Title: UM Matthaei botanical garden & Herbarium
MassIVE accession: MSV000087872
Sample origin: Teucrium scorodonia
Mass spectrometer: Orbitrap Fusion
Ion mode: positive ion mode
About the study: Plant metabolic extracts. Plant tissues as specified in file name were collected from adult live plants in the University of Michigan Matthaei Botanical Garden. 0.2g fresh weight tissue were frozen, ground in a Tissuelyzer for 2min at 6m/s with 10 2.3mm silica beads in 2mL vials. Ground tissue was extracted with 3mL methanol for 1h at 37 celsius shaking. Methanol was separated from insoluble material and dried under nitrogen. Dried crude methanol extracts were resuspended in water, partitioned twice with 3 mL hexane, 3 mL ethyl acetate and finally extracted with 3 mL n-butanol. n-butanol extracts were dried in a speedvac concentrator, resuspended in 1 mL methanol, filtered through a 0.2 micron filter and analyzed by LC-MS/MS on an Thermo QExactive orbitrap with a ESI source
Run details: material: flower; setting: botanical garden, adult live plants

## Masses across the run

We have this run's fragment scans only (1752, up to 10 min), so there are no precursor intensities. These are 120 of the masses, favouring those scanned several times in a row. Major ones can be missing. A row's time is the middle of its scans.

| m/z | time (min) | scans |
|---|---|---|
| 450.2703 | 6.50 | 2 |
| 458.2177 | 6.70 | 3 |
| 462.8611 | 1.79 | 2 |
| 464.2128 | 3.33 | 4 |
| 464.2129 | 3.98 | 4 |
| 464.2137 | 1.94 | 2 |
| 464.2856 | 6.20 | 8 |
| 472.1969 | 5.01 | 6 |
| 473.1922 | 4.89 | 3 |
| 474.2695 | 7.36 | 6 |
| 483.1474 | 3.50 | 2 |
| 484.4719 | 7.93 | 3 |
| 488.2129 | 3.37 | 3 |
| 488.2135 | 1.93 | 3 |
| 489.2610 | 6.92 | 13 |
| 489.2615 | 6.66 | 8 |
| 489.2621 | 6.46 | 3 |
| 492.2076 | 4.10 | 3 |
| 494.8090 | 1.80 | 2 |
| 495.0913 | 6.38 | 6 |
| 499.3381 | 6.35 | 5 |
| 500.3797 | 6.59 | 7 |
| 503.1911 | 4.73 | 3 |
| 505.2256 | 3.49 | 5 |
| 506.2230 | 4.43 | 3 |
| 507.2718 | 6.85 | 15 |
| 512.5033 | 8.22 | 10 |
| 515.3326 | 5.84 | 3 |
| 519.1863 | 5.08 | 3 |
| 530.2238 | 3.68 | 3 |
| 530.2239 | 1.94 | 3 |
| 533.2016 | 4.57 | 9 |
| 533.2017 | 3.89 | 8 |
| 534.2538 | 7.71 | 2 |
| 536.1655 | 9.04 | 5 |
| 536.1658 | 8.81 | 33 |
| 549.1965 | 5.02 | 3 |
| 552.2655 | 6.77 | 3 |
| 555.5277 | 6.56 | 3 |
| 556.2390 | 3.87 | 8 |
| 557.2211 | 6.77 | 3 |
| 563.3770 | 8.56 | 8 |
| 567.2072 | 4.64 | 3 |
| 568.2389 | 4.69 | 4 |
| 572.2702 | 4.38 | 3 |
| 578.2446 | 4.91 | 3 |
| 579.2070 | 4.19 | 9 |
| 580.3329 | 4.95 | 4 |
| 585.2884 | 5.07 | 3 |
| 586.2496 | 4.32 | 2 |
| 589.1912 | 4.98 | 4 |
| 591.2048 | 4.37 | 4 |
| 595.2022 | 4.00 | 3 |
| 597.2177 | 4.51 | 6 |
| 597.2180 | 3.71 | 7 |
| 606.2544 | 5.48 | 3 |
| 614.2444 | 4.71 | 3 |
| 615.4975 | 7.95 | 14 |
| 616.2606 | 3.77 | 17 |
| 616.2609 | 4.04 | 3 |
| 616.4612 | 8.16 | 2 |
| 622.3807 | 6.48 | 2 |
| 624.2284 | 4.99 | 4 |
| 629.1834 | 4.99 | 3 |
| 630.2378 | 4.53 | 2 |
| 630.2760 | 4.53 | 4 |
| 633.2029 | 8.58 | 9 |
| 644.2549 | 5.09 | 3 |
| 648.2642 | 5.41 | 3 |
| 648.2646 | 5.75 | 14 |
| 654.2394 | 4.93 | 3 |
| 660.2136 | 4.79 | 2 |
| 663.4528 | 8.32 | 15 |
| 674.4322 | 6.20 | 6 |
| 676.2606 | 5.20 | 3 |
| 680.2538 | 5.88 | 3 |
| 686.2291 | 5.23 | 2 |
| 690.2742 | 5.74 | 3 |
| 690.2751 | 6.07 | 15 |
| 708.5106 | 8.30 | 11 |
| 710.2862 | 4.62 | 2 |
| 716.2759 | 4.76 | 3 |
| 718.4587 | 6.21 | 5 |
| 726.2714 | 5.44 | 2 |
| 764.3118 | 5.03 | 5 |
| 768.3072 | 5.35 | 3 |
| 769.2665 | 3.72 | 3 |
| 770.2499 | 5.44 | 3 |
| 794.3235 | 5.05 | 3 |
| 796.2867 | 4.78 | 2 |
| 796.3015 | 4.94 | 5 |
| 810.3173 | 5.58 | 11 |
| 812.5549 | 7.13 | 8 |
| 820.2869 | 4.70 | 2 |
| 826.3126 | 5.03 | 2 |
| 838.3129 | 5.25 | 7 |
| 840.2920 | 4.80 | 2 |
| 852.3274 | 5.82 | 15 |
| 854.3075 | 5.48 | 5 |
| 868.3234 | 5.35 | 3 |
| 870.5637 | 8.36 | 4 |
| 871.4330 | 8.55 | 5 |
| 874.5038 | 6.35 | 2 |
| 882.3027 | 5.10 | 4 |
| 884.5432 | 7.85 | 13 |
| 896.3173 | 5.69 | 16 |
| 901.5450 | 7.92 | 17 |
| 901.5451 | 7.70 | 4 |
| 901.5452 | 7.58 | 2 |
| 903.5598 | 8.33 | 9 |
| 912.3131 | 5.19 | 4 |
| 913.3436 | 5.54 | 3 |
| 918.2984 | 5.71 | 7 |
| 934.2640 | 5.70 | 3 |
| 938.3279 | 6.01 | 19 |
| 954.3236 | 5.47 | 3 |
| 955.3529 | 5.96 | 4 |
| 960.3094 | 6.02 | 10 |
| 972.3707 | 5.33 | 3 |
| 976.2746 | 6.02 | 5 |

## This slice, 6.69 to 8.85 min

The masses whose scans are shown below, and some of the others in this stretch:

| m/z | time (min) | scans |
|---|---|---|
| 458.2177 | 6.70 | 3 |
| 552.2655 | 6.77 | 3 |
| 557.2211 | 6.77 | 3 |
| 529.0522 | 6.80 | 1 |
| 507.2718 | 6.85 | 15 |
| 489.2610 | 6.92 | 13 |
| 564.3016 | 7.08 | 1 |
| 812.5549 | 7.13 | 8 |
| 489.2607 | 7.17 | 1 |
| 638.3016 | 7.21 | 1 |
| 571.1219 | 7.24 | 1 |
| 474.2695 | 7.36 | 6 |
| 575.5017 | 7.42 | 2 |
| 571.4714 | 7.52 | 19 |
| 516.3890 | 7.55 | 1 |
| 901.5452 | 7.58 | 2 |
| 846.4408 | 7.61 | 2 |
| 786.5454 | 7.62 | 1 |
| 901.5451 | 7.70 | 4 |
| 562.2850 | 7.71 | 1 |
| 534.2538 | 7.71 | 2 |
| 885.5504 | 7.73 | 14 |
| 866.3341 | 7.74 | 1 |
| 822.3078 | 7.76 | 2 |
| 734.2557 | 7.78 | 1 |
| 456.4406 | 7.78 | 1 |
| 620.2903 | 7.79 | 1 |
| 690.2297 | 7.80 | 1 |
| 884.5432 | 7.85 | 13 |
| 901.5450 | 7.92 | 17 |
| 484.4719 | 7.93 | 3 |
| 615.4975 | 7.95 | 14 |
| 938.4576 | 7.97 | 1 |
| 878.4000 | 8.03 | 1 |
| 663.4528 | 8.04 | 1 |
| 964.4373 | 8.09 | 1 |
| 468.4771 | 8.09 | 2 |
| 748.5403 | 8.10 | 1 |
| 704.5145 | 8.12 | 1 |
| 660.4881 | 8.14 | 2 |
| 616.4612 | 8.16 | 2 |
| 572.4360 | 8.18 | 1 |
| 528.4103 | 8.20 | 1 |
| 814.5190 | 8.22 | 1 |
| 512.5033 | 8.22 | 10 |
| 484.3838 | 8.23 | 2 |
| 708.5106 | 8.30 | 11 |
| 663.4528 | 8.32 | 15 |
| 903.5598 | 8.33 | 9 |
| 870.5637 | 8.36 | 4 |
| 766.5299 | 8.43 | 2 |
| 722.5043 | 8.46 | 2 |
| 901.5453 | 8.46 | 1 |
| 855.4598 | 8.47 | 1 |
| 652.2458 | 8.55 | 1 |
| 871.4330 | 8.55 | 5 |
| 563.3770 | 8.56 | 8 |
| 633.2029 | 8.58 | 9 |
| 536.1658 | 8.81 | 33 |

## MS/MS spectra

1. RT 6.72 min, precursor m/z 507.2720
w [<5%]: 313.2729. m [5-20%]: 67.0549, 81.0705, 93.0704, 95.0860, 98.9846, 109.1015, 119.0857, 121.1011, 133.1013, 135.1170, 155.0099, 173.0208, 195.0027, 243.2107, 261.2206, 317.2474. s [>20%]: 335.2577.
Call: Probably LPG 18:3, C24H43O9P, as [M+H]+.
Peak formulas, by exact mass: m/z 335.2577 C21H35O3+; m/z 317.2474 C21H33O2+; m/z 313.2729 C19H37O3+; m/z 261.2206 C18H29O+; m/z 243.2107 C18H27+; m/z 173.0208 C3H10O6P+; m/z 155.0099 C3H8O5P+; m/z 135.1170 C10H15+; m/z 133.1013 C10H13+; m/z 121.1011 C9H13+; m/z 119.0857 C9H11+; m/z 109.1015 C8H13+; m/z 98.9846 H4O4P+; m/z 95.0860 C7H11+; m/z 93.0704 C7H9+; m/z 81.0705 C6H9+; m/z 67.0549 C5H7+

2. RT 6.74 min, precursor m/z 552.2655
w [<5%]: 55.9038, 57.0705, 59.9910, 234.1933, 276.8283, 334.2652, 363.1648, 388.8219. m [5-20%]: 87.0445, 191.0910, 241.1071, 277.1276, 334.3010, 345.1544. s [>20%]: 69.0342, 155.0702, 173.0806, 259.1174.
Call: [M+NH4]+ of C24H38O13, probably CC(O)CC(=O)OC(C)CC(=O)OC(C)CC(=O)OC(C)CC(=O)OC(C)CC(=O)OC(C)CC(=O)O. Class: Carboxylic acids and derivatives.
Candidates for C24H38O13 [M+NH4]+, with the chance of each: CC(O)CC(=O)OC(C)CC(=O)OC(C)CC(=O)OC(C)CC(=O)OC(C)CC(=O)OC(C)CC(=O)O: 78%; something else: 22%
Peak formulas, by exact mass: m/z 363.1648 C16H27O9+; m/z 345.1544 C16H25O8+; m/z 277.1276 C12H21O7+; m/z 259.1174 C12H19O6+; m/z 241.1071 C12H17O5+; m/z 191.0910 C8H15O5+; m/z 173.0806 C8H13O4+; m/z 155.0702 C8H11O3+; m/z 87.0445 C4H7O2+; m/z 69.0342 C4H5O+

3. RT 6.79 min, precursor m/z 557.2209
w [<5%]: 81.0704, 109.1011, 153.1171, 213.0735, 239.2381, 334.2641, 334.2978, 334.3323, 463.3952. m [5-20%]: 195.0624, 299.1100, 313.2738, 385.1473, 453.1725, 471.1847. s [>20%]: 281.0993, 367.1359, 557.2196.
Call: Appears at about the same time as scan 2, and together they fit one molecule, C24H38O13, as [M+NH4]+ there and [M+Na]+ here. [M+Na]+ of C24H38O13, probably CC(O)CC(=O)OC(C)CC(=O)OC(C)CC(=O)OC(C)CC(=O)OC(C)CC(=O)OC(C)CC(=O)O.
Candidates for C24H38O13 [M+Na]+, with the chance of each: CC(O)CC(=O)OC(C)CC(=O)OC(C)CC(=O)OC(C)CC(=O)OC(C)CC(=O)OC(C)CC(=O)O: 77%; something else: 23%
Peak formulas, by exact mass: m/z 557.2196 C24H38NaO13+ (precursor); m/z 453.1725 C20H30NaO10+; m/z 385.1473 C16H26NaO9+; m/z 367.1359 C16H24NaO8+; m/z 299.1100 C12H20NaO7+; m/z 281.0993 C12H18NaO6+; m/z 239.2381 C16H31O+; m/z 213.0735 C8H14NaO5+; m/z 195.0624 C8H12NaO4+; m/z 109.1011 C8H13+; m/z 81.0704 C6H9+

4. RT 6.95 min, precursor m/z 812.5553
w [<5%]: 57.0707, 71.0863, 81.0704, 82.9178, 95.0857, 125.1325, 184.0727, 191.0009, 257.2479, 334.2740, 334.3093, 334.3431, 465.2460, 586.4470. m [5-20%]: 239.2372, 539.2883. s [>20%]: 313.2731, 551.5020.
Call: SQDG 16:0_16:0, C41H78O12S, [M+NH4]+; sulfoquinovosyldiacylglycerol by its class-specific fragments.
Peak formulas, by exact mass: m/z 551.5020 C35H67O4+; m/z 539.2883 C25H47O10S+; m/z 334.3093 C22H40NO+; m/z 313.2731 C19H37O3+; m/z 257.2479 C16H33O2+; m/z 239.2372 C16H31O+; m/z 95.0857 C7H11+

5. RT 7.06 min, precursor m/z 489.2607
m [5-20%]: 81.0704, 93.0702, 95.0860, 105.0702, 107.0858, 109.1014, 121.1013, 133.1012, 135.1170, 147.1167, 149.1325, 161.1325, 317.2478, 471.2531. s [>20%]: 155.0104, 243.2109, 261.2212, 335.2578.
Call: This mass peaks at the same time as that of scan 1, and the two masses fit one molecule, C24H43O9P, as [M+H]+ there and [M+H-H2O]+ here. So this ion is probably C24H42O8P+.
Peak formulas, by exact mass: m/z 471.2531 C24H40O7P+ (loss of H2O); m/z 335.2578 C21H35O3+; m/z 317.2478 C21H33O2+; m/z 261.2212 C18H29O+; m/z 243.2109 C18H27+; m/z 161.1325 C12H17+; m/z 155.0104 C3H8O5P+; m/z 149.1325 C11H17+; m/z 147.1167 C11H15+; m/z 135.1170 C10H15+; m/z 133.1012 C10H13+; m/z 121.1013 C9H13+; m/z 109.1014 C8H13+; m/z 107.0858 C8H11+; m/z 105.0702 C8H9+; m/z 95.0860 C7H11+; m/z 93.0702 C7H9+; m/z 81.0704 C6H9+

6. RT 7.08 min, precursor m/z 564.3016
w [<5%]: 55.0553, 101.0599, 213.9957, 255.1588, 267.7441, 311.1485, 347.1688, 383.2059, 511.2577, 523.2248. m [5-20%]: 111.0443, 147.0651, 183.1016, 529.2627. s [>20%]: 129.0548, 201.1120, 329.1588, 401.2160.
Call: C26H46NO12+; most likely C26H42O12 as [M+NH4]+. No structure assigned. Class: Carboxylic acids and derivatives.
Candidates for C26H42O12 [M+NH4]+, with the chance of each: O=C(O)CCCCC(=O)OCCCCOC(=O)CCCCC(=O)OCCCCOC(=O)CCCCC(=O)O (in silico): 18%; something else: 82%
Peak formulas, by exact mass: m/z 529.2627 C26H41O11+ (loss of H2O + NH3); m/z 401.2160 C20H33O8+; m/z 329.1588 C16H25O7+; m/z 311.1485 C16H23O6+; m/z 255.1588 C14H23O4+; m/z 201.1120 C10H17O4+; m/z 183.1016 C10H15O3+; m/z 147.0651 C6H11O4+; m/z 129.0548 C6H9O3+; m/z 111.0443 C6H7O2+

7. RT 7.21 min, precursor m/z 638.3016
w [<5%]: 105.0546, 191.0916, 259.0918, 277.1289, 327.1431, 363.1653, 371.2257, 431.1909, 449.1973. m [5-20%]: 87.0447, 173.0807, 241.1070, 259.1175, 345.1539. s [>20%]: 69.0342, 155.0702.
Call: [M+NH4]+ of C28H44O15, probably CC(O)CC(=O)OC(C)CC(=O)OC(C)CC(=O)OC(C)CC(=O)OC(C)CC(=O)OC(C)CC(=O)OC(C)CC(=O)O. Class: Carboxylic acids and derivatives.
Candidates for C28H44O15 [M+NH4]+, with the chance of each: CC(O)CC(=O)OC(C)CC(=O)OC(C)CC(=O)OC(C)CC(=O)OC(C)CC(=O)OC(C)CC(=O)OC(C)CC(=O)O: 78%; something else: 22%
Peak formulas, by exact mass: m/z 345.1539 C16H25O8+; m/z 277.1289 C12H21O7+; m/z 259.1175 C12H19O6+; m/z 241.1070 C12H17O5+; m/z 191.0916 C8H15O5+; m/z 173.0807 C8H13O4+; m/z 155.0702 C8H11O3+; m/z 87.0447 C4H7O2+; m/z 69.0342 C4H5O+

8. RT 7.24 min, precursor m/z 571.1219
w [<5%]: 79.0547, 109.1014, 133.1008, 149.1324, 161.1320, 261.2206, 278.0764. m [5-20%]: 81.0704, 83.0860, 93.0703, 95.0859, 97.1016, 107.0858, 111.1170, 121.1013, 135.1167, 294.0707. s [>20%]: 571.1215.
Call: Low-mass fragments fit 161.1320 C12H17+, 149.1324 C11H17+, 135.1167 C10H15+, 133.1008 C10H13+, 121.1013 C9H13+, 111.1170 C8H15+, 109.1014 C8H13+, 107.0858 C8H11+, 97.1016 C7H13+, 95.0859 C7H11+, 93.0703 C7H9+, 83.0860 C6H11+, 81.0704 C6H9+, 79.0547 C6H7+. Formula candidates: C29H24NaO11+, score 0.17.

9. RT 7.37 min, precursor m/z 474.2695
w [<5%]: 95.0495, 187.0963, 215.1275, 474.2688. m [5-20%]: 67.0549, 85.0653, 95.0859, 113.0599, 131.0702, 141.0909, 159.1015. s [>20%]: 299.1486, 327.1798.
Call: Tentative composition C23H40NO9+.
Peak formulas, by exact mass: m/z 474.2688 C23H40NO9+ (precursor); m/z 327.1798 C17H27O6+; m/z 299.1486 C15H23O6+; m/z 159.1015 C8H15O3+; m/z 141.0909 C8H13O2+; m/z 131.0702 C6H11O3+; m/z 113.0599 C6H9O2+; m/z 95.0859 C7H11+; m/z 95.0495 C6H7O+; m/z 85.0653 C5H9O+; m/z 67.0549 C5H7+

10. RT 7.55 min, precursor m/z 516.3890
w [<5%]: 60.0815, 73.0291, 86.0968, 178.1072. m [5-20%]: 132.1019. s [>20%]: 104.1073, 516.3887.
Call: Tentatively LDGCC 18:1, CCCCCCCCC=CCCCCCCCC(=O)OCC(O)COC(OCC[N+](C)(C)C)C(=O)[O-] or a related isomer (C28H53NO7, [M+H]+).
Peak formulas, by exact mass: m/z 516.3887 C28H54NO7+ (precursor); m/z 178.1072 C7H16NO4+; m/z 132.1019 C6H14NO2+; m/z 104.1073 C5H14NO+

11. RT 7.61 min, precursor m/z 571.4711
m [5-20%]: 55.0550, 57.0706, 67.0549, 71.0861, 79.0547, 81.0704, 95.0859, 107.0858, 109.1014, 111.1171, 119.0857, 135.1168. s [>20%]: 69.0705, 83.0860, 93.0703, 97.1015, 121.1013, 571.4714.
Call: Tentative composition C37H63O4+.
Peak formulas, by exact mass: m/z 571.4714 C37H63O4+ (precursor); m/z 135.1168 C10H15+; m/z 121.1013 C9H13+; m/z 119.0857 C9H11+; m/z 111.1171 C8H15+; m/z 109.1014 C8H13+; m/z 107.0858 C8H11+; m/z 97.1015 C7H13+; m/z 95.0859 C7H11+; m/z 93.0703 C7H9+; m/z 83.0860 C6H11+; m/z 81.0704 C6H9+; m/z 79.0547 C6H7+; m/z 71.0861 C5H11+; m/z 69.0705 C5H9+; m/z 67.0549 C5H7+; m/z 57.0706 C4H9+; m/z 55.0550 C4H7+

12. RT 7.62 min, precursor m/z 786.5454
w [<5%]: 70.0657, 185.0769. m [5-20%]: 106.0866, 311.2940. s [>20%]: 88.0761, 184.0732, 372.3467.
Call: Low-mass fragments fit 106.0866 C4H12NO2+, 88.0761 C4H10NO+.

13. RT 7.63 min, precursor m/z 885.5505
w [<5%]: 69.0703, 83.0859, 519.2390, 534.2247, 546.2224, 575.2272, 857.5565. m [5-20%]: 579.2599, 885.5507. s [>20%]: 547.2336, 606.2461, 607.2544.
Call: Tentatively Pheophytin-b, C=Cc1c(C)c2cc3nc(c4c5[nH]c(cc6nc(cc1[nH]2)C(C=O)=C6CC)c(C)c5C(=O)C4C(=O)OC)C(CCC(=O)OCC=C(C)CCCC(C)CCCC(C)CCCC(C)C)C3C or a related isomer (C55H72N4O6, [M+H]+). Class: Tetrapyrroles and derivatives.
Peak formulas, by exact mass: m/z 885.5507 C55H73N4O6+ (precursor); m/z 857.5565 C54H73N4O5+ (loss of CO); m/z 607.2544 C35H35N4O6+; m/z 606.2461 C35H34N4O6+•; m/z 579.2599 C34H35N4O5+; m/z 547.2336 C33H31N4O4+

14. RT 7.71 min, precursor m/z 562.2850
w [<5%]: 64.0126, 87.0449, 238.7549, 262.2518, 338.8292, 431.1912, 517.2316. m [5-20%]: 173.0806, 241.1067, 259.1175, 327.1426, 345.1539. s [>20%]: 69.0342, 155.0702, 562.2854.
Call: Formula candidates: C26H44NO12+, score 0.85. Under C26H44NO12+: peaks explained: 345.1539 C16H25O8+, 327.1426 C16H23O7+, 259.1175 C12H19O6+, 241.1067 C12H17O5+, 173.0806 C8H13O4+, 155.0702 C8H11O3+, 69.0342 C4H5O+.

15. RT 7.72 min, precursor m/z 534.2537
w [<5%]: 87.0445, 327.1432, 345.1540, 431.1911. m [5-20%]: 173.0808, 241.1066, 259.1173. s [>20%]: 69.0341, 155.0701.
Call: C24H40NO12+; most likely C24H36O12 as [M+NH4]+. No structure assigned. Class: Carboxylic acids and derivatives.
Candidates for C24H36O12 [M+NH4]+, with the chance of each: CC1CC(=O)OC(C)CC(=O)OC(C)CC(=O)OC(C)CC(=O)OC(C)CC(=O)OC(C)CC(=O)O1: 41%; something else: 59%
Peak formulas, by exact mass: m/z 345.1540 C16H25O8+; m/z 259.1173 C12H19O6+; m/z 241.1066 C12H17O5+; m/z 173.0808 C8H13O4+; m/z 155.0701 C8H11O3+; m/z 69.0341 C4H5O+

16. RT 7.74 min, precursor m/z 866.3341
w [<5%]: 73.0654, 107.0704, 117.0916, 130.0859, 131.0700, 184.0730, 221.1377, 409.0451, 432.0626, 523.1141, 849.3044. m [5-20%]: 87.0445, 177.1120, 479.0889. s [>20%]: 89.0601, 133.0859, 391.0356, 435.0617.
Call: Low-mass fragments fit 89.0601 C4H9O2+, 87.0445 C4H7O2+. Possible markers: 89.0601 (polyethylene glycol unit).

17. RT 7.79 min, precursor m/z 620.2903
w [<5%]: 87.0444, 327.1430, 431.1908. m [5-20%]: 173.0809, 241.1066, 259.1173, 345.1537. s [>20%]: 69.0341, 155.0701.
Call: [M+NH4]+ of C28H42O14; best candidate, uncertain: CC1CC(=O)OC(C)CC(=O)OC(C)CC(=O)OC(C)CC(=O)OC(C)CC(=O)OC(C)CC(=O)OC(C)CC(=O)O1.
Candidates for C28H42O14 [M+NH4]+, with the chance of each: CC1CC(=O)OC(C)CC(=O)OC(C)CC(=O)OC(C)CC(=O)OC(C)CC(=O)OC(C)CC(=O)OC(C)CC(=O)O1: 62%; something else: 38%
Peak formulas, by exact mass: m/z 345.1537 C16H25O8+; m/z 327.1430 C16H23O7+; m/z 259.1173 C12H19O6+; m/z 241.1066 C12H17O5+; m/z 173.0809 C8H13O4+; m/z 155.0701 C8H11O3+; m/z 69.0341 C4H5O+

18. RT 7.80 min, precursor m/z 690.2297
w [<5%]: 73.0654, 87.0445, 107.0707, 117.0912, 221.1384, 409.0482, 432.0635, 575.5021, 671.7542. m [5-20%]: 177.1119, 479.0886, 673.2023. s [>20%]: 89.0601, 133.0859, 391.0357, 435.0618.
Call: Low-mass fragments fit 89.0601 C4H9O2+. Possible markers: 89.0601 (polyethylene glycol unit).

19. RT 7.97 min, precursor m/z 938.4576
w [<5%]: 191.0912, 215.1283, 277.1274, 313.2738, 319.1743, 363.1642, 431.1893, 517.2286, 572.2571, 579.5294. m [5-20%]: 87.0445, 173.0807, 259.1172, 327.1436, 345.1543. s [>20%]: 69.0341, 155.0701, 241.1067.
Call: Low-mass fragments fit 87.0445 C4H7O2+, 69.0341 C4H5O+.

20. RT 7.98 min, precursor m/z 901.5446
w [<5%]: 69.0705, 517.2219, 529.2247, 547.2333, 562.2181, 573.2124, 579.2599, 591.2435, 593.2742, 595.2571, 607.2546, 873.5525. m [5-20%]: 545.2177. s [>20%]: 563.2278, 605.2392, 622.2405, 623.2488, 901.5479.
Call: Tentatively C=CC1=C(C)C2=NC1=CC1=NC(=C(CC)C1=CO)C=c1[nH]c3c(c1C)C(=O)C(O)(C(=O)OC)C=3C1=NC(=C2)C(C)C1CCC(=O)OCC=C(C)CCCC(C)CCCC(C)CCCC(C)C or a related isomer (C55H72N4O7, [M+H]+).
Peak formulas, by exact mass: m/z 901.5479 C55H73N4O7+ (precursor); m/z 623.2488 C35H35N4O7+; m/z 622.2405 C35H34N4O7+•; m/z 605.2392 C35H33N4O6+; m/z 595.2571 C34H35N4O6+; m/z 573.2124 C34H29N4O5+; m/z 563.2278 C33H31N4O5+; m/z 545.2177 C33H29N4O4+

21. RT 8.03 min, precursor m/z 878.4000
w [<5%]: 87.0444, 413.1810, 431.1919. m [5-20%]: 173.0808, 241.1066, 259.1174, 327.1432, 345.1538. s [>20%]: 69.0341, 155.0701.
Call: C40H64NO20+; most likely C40H60O20 as [M+NH4]+. No structure assigned.
Candidates for C40H60O20 [M+NH4]+, with the chance of each: CC1CC(=O)OC(C)CC(=O)OC(C)CC(=O)OC(C)CC(=O)OC(C)CC(=O)OC(C)CC(=O)OC(C)CC(=O)OC(C)CC(=O)OC(C)CC(=O)OC(C)CC(=O)O1 (in silico): 20%; something else: 80%
Peak formulas, by exact mass: m/z 345.1538 C16H25O8+; m/z 327.1432 C16H23O7+; m/z 259.1174 C12H19O6+; m/z 241.1066 C12H17O5+; m/z 173.0808 C8H13O4+; m/z 155.0701 C8H11O3+; m/z 69.0341 C4H5O+

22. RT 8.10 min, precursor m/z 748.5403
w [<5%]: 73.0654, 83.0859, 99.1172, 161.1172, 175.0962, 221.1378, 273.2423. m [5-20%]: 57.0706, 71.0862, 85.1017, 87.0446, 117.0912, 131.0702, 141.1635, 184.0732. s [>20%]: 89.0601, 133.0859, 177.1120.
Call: Tentatively CCCCCCCCCCOCCOCCOCCOCCOCCOCCOCCOCCOCCOCCOCCOCCOCCO or a related isomer (C36H74O14, [M+NH4]+). Class: Organooxygen compounds.
Peak formulas, by exact mass: m/z 221.1378 C10H21O5+; m/z 177.1120 C8H17O4+; m/z 141.1635 C10H21+; m/z 133.0859 C6H13O3+; m/z 131.0702 C6H11O3+; m/z 117.0912 C6H13O2+; m/z 89.0601 C4H9O2+; m/z 87.0446 C4H7O2+; m/z 85.1017 C6H13+; m/z 73.0654 C4H9O+; m/z 71.0862 C5H11+; m/z 57.0706 C4H9+

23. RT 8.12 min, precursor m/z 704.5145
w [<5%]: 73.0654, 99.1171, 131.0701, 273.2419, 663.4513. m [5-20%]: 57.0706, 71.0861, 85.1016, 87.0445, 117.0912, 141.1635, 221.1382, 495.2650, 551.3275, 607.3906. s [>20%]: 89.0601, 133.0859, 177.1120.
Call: Tentatively CCCCCCCCCCOCCOCCOCCOCCOCCOCCOCCOCCOCCOCCOCCOCCO or a related isomer (C34H70O13, [M+NH4]+). Class: Organooxygen compounds.
Peak formulas, by exact mass: m/z 221.1382 C10H21O5+; m/z 177.1120 C8H17O4+; m/z 141.1635 C10H21+; m/z 133.0859 C6H13O3+; m/z 131.0701 C6H11O3+; m/z 117.0912 C6H13O2+; m/z 89.0601 C4H9O2+; m/z 87.0445 C4H7O2+; m/z 85.1016 C6H13+; m/z 73.0654 C4H9O+; m/z 71.0861 C5H11+; m/z 57.0706 C4H9+

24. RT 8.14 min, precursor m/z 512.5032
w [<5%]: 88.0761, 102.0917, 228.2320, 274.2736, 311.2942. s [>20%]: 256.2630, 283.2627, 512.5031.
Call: The ion is C32H66NO3+.
Peak formulas, by exact mass: m/z 512.5031 C32H66NO3+ (precursor); m/z 283.2627 C18H35O2+; m/z 274.2736 C16H36NO2+; m/z 256.2630 C16H34NO+

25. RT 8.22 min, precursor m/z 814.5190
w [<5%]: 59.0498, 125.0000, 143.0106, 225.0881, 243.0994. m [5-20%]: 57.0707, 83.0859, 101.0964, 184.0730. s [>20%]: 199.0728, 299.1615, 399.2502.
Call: Low-mass fragments fit 101.0964 C6H13O+, 83.0859 C6H11+, 57.0707 C4H9+.

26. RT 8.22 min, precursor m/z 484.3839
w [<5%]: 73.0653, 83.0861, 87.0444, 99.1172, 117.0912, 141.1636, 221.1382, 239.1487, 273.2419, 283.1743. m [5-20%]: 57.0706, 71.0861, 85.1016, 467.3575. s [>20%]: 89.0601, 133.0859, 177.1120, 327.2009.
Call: Tentatively CCCCCCCCCCOCCOCCOCCOCCOCCOCCOCCO or a related isomer (C24H50O8, [M+NH4]+). Class: Organooxygen compounds.
Peak formulas, by exact mass: m/z 467.3575 C24H51O8+ (loss of NH3); m/z 327.2009 C14H31O8+; m/z 283.1743 C12H27O7+; m/z 239.1487 C10H23O6+; m/z 221.1382 C10H21O5+; m/z 177.1120 C8H17O4+; m/z 141.1636 C10H21+; m/z 133.0859 C6H13O3+; m/z 89.0601 C4H9O2+; m/z 85.1016 C6H13+; m/z 71.0861 C5H11+; m/z 57.0706 C4H9+

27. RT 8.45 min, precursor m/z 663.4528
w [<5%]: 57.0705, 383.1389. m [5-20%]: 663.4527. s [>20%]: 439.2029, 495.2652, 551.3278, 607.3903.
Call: C42H63O4P, seen as [M+H]+. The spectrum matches Tris(2,4-di-tert-butylphenyl)phosphate, CC(C)(C)c1ccc(OP(=O)(Oc2ccc(C(C)(C)C)cc2C(C)(C)C)Oc2ccc(C(C)(C)C)cc2C(C)(C)C)c(C(C)(C)C)c1 (MSI level 2). Belongs to Organic acids and derivatives > Organic phosphoric acids and derivatives.
Peak formulas, by exact mass: m/z 663.4527 C42H64O4P+ (precursor); m/z 607.3903 C38H56O4P+ (loss of C4H8); m/z 551.3278 C34H48O4P+; m/z 495.2652 C30H40O4P+; m/z 439.2029 C26H32O4P+

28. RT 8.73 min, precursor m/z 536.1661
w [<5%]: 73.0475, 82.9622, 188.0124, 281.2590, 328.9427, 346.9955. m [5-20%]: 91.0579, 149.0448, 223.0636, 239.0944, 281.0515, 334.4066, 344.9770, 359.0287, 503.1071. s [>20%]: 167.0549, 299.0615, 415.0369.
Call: Reads as siloxane background ion.

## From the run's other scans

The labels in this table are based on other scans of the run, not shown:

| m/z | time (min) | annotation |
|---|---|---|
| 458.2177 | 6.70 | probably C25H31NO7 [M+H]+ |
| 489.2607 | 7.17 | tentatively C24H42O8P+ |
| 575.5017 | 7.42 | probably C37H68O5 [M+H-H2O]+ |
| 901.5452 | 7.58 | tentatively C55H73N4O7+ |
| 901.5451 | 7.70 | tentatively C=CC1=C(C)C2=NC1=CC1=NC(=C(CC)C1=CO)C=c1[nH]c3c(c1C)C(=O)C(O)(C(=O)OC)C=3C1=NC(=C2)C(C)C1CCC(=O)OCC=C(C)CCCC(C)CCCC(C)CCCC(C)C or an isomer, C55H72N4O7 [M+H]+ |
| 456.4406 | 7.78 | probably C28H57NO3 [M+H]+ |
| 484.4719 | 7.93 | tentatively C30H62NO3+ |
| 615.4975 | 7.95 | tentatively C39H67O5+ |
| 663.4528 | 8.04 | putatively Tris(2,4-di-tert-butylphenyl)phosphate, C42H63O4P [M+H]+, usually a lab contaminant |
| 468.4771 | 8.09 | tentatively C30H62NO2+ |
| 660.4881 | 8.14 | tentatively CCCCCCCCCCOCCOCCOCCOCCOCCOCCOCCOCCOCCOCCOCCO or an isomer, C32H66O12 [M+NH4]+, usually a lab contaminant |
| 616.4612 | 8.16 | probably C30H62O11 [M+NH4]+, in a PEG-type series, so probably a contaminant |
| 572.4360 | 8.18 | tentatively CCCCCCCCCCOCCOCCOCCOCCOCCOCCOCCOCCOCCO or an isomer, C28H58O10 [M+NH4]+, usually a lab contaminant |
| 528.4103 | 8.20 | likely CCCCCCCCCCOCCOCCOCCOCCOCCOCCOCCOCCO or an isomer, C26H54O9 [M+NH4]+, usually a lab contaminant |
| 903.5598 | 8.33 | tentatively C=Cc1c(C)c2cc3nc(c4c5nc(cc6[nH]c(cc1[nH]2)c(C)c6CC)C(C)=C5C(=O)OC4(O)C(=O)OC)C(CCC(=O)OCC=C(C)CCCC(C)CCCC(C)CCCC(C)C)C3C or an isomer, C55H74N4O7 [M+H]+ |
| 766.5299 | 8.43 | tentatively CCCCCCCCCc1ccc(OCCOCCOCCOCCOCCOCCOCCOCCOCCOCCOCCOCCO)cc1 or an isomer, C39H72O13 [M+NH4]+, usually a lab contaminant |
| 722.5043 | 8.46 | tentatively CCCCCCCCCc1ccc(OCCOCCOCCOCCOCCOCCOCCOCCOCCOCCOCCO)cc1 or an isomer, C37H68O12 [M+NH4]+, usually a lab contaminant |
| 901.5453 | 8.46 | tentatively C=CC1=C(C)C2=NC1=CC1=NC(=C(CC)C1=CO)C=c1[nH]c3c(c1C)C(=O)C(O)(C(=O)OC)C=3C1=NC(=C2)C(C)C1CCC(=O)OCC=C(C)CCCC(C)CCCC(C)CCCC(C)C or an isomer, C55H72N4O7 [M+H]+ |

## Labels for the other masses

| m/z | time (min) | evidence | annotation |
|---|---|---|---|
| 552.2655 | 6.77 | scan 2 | likely CC(O)CC(=O)OC(C)CC(=O)OC(C)CC(=O)OC(C)CC(=O)OC(C)CC(=O)OC(C)CC(=O)O, C24H38O13 [M+NH4]+, usually a lab contaminant |
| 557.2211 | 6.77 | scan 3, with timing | probably [M+Na]+ of the molecule that gives 552.2655 (C24H38O13), usually a lab contaminant |
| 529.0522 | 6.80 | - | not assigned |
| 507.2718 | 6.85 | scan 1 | likely LPG 18:3, C24H43O9P [M+H]+ |
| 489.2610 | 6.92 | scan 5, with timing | probably [M+H-H2O]+ of the molecule that gives 507.2718 (likely LPG 18:3) |
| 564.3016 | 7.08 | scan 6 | probably C26H42O12 [M+NH4]+ |
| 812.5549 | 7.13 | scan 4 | SQDG 16:0_16:0, C41H78O12S [M+NH4]+ |
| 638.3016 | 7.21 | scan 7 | likely CC(O)CC(=O)OC(C)CC(=O)OC(C)CC(=O)OC(C)CC(=O)OC(C)CC(=O)OC(C)CC(=O)OC(C)CC(=O)O, C28H44O15 [M+NH4]+, usually a lab contaminant |
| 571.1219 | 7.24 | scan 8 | not assigned |
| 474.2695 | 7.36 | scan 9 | tentatively C23H40NO9+ |
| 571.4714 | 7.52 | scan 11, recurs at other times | tentatively C37H63O4+ (perhaps background, or a peak's tail) |
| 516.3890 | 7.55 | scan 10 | tentatively LDGCC 18:1 or an isomer, C28H53NO7 [M+H]+ |
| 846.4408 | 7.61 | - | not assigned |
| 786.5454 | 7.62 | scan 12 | not assigned |
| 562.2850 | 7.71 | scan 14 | not assigned |
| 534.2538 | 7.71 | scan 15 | probably C24H36O12 [M+NH4]+ |
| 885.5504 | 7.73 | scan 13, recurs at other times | tentatively Pheophytin-b or an isomer, C55H72N4O6 [M+H]+ (perhaps background, or a peak's tail) |
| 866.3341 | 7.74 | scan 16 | not assigned |
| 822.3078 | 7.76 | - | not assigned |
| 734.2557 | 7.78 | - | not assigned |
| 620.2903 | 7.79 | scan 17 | tentatively CC1CC(=O)OC(C)CC(=O)OC(C)CC(=O)OC(C)CC(=O)OC(C)CC(=O)OC(C)CC(=O)OC(C)CC(=O)O1, C28H42O14 [M+NH4]+, usually a lab contaminant |
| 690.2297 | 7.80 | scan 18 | not assigned |
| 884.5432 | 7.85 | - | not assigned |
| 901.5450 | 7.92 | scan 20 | tentatively C=CC1=C(C)C2=NC1=CC1=NC(=C(CC)C1=CO)C=c1[nH]c3c(c1C)C(=O)C(O)(C(=O)OC)C=3C1=NC(=C2)C(C)C1CCC(=O)OCC=C(C)CCCC(C)CCCC(C)CCCC(C)C or an isomer, C55H72N4O7 [M+H]+ |
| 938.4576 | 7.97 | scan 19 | not assigned |
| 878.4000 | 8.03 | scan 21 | probably C40H60O20 [M+NH4]+ |
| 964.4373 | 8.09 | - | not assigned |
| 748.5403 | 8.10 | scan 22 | tentatively CCCCCCCCCCOCCOCCOCCOCCOCCOCCOCCOCCOCCOCCOCCOCCOCCO or an isomer, C36H74O14 [M+NH4]+, usually a lab contaminant |
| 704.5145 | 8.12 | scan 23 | tentatively CCCCCCCCCCOCCOCCOCCOCCOCCOCCOCCOCCOCCOCCOCCOCCO or an isomer, C34H70O13 [M+NH4]+, usually a lab contaminant |
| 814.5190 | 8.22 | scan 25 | not assigned |
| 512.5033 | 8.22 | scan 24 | C32H66NO3+ |
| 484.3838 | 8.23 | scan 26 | tentatively CCCCCCCCCCOCCOCCOCCOCCOCCOCCOCCO or an isomer, C24H50O8 [M+NH4]+, usually a lab contaminant |
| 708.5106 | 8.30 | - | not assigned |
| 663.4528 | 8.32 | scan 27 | putatively Tris(2,4-di-tert-butylphenyl)phosphate, C42H63O4P [M+H]+, usually a lab contaminant |
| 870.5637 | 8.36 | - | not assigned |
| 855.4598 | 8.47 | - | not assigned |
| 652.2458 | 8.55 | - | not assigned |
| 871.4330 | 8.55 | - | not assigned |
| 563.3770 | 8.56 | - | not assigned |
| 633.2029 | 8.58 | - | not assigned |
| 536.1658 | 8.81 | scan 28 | probably a siloxane background ion |

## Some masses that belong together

- At 6.77 min, 2 masses probably come from one molecule, likely CC(O)CC(=O)OC(C)CC(=O)OC(C)CC(=O)OC(C)CC(=O)OC(C)CC(=O)OC(C)CC(=O)O (C24H38O13), usually a lab contaminant: 552.2655 [M+NH4]+ and 557.2211 [M+Na]+.
- At 6.85 min, 2 masses probably come from one molecule, likely LPG 18:3 (C24H43O9P): 507.2718 [M+H]+ and 489.2610 [M+H-H2O]+.